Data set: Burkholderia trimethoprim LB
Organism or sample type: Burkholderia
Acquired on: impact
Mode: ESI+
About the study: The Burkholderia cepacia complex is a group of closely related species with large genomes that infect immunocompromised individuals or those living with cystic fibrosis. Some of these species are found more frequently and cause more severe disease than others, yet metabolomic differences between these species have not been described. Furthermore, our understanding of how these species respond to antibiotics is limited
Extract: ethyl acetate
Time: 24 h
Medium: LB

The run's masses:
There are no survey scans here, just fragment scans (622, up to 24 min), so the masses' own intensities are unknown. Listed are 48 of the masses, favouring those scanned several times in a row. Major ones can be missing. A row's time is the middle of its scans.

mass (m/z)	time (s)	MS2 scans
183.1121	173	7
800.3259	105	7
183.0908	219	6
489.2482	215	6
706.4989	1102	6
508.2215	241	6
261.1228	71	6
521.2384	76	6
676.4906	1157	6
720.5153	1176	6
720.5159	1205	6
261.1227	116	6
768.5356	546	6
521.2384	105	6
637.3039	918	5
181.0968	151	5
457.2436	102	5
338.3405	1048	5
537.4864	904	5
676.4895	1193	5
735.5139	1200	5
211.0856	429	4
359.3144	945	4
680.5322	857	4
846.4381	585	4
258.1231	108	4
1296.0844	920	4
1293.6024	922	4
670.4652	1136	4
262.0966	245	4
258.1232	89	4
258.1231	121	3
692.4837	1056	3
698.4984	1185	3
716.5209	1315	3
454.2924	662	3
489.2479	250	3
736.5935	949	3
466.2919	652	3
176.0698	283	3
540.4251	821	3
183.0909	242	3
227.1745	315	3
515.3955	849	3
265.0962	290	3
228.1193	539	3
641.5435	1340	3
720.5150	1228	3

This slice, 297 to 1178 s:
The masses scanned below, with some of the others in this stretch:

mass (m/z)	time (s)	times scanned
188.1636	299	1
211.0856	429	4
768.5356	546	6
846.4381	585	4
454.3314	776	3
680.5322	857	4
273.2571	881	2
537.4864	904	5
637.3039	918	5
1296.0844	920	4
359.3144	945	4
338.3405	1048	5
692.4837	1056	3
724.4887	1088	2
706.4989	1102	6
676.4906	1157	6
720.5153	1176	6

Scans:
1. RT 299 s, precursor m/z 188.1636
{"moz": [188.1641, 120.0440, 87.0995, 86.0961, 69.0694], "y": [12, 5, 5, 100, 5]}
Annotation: C10H22NO2+; most likely C10H21NO2 as [M+H]+. No structure assigned.
Assigned peaks:
  188.1641 C10H22NO2+ precursor
  86.0961 C5H12N+
  69.0694 C5H9+

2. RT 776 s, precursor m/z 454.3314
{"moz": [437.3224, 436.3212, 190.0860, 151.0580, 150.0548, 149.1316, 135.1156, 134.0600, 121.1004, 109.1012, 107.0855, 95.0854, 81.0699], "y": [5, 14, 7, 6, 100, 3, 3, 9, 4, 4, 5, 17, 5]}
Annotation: C29H44NO3+; most likely C29H43NO3 as [M+H]+. No structure assigned. Class: Prenol lipids.
Assigned peaks:
  436.3212 C29H42NO2+ (H2O lost)
  190.0860 C11H12NO2+
  150.0548 C8H8NO2+
  134.0600 C8H8NO+
  109.1012 C8H13+
  107.0855 C8H11+
  95.0854 C7H11+
  81.0699 C6H9+

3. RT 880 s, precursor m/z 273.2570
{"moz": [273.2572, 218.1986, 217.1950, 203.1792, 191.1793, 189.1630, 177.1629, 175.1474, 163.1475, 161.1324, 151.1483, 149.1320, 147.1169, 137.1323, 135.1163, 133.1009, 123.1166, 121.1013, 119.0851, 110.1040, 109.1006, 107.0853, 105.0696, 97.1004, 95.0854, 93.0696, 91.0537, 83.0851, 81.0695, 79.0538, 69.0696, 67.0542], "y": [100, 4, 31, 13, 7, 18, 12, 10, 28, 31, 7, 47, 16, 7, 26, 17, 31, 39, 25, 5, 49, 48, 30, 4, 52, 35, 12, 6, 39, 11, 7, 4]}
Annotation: The ion is C20H33+.
Assigned peaks:
  273.2572 C20H33+ precursor
  217.1950 C16H25+ (C4H8 lost)
  203.1792 C15H23+ (C5H10 lost)
  191.1793 C14H23+ (C6H10 lost)
  189.1630 C14H21+ (C6H12 lost)
  177.1629 C13H21+ (C7H12 lost)
  175.1474 C13H19+ (C7H14 lost)
  163.1475 C12H19+
  161.1324 C12H17+
  151.1483 C11H19+
  149.1320 C11H17+
  147.1169 C11H15+
  137.1323 C10H17+
  135.1163 C10H15+
  133.1009 C10H13+
  123.1166 C9H15+
  121.1013 C9H13+
  119.0851 C9H11+
  109.1006 C8H13+
  107.0853 C8H11+
  105.0696 C8H9+
  97.1004 C7H13+
  95.0854 C7H11+
  93.0696 C7H9+
  91.0537 C7H7+
  83.0851 C6H11+
  81.0695 C6H9+
  79.0538 C6H7+
  69.0696 C5H9+
  67.0542 C5H7+

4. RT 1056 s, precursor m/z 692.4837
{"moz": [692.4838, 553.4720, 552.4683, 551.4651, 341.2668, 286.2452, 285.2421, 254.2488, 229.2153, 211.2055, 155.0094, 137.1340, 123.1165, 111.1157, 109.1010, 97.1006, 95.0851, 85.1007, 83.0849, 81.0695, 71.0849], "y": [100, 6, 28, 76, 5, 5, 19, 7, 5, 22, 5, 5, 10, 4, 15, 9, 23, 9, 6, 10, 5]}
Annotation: The ion is C36H71NO9P+. Class: Glycerophospholipids.
Assigned peaks:
  692.4838 C36H71NO9P+ precursor
  551.4651 C34H63O5+
  341.2668 C20H37O4+
  285.2421 C17H33O3+
  254.2488 C16H32NO+
  229.2153 C14H29O2+
  211.2055 C14H27O+
  155.0094 C3H8O5P+
  123.1165 C9H15+
  111.1157 C8H15+
  109.1010 C8H13+
  97.1006 C7H13+
  95.0851 C7H11+
  85.1007 C6H13+
  83.0849 C6H11+
  81.0695 C6H9+
  71.0849 C5H11+

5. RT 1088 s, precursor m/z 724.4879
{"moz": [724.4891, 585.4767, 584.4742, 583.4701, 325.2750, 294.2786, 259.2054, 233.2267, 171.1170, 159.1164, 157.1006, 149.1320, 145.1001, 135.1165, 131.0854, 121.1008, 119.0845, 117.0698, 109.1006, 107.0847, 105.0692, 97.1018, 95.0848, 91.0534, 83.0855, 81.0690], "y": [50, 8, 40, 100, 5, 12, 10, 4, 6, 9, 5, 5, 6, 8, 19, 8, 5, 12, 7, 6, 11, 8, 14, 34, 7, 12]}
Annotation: [M+H]+ of PE 35:5, C40H70NO8P (rule-based lipid annotation). Sum composition; the individual chains are not resolved.
Assigned peaks:
  724.4891 C40H71NO8P+ precursor
  583.4701 C38H63O4+
  294.2786 C19H36NO+
  259.2054 C18H27O+
  233.2267 C17H29+
  171.1170 C13H15+
  159.1164 C12H15+
  157.1006 C12H13+
  149.1320 C11H17+
  145.1001 C11H13+
  135.1165 C10H15+
  131.0854 C10H11+
  121.1008 C9H13+
  119.0845 C9H11+
  117.0698 C9H9+
  109.1006 C8H13+
  107.0847 C8H11+
  105.0692 C8H9+
  97.1018 C7H13+
  95.0848 C7H11+
  91.0534 C7H7+
  83.0855 C6H11+
  81.0690 C6H9+

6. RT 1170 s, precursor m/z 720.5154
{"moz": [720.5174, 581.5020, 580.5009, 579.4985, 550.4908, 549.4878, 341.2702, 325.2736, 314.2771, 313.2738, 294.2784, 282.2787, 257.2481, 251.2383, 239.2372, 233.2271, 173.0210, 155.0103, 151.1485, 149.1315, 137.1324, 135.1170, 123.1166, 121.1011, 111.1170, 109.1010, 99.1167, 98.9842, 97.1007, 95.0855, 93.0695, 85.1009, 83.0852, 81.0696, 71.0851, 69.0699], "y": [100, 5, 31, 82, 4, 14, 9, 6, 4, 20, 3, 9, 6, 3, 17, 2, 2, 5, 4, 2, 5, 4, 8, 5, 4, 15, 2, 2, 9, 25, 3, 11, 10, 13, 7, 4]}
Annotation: Tentative composition C38H75NO9P+.
Assigned peaks:
  720.5174 C38H75NO9P+ precursor
  579.4985 C36H67O5+
  549.4878 C35H65O4+
  325.2736 C20H37O3+
  313.2738 C19H37O3+
  282.2787 C18H36NO+
  257.2481 C16H33O2+
  239.2372 C16H31O+
  155.0103 C3H8O5P+
  151.1485 C11H19+
  137.1324 C10H17+
  135.1170 C10H15+
  123.1166 C9H15+
  121.1011 C9H13+
  111.1170 C8H15+
  109.1010 C8H13+
  97.1007 C7H13+
  95.0855 C7H11+
  85.1009 C6H13+
  83.0852 C6H11+
  81.0696 C6H9+
  71.0851 C5H11+
  69.0699 C5H9+

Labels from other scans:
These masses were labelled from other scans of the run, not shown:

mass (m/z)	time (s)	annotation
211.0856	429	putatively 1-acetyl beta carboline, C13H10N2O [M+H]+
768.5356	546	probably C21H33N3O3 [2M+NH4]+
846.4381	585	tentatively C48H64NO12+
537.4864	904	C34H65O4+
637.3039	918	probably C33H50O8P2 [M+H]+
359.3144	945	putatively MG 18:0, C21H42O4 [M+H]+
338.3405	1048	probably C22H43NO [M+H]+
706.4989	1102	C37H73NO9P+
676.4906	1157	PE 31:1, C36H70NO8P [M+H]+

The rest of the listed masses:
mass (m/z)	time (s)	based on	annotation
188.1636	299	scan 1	probably C10H21NO2 [M+H]+
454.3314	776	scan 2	probably C29H43NO3 [M+H]+
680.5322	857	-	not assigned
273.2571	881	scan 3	C20H33+
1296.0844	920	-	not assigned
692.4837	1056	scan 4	C36H71NO9P+
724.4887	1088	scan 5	PE 35:5, C40H70NO8P [M+H]+
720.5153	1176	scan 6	tentatively C38H75NO9P+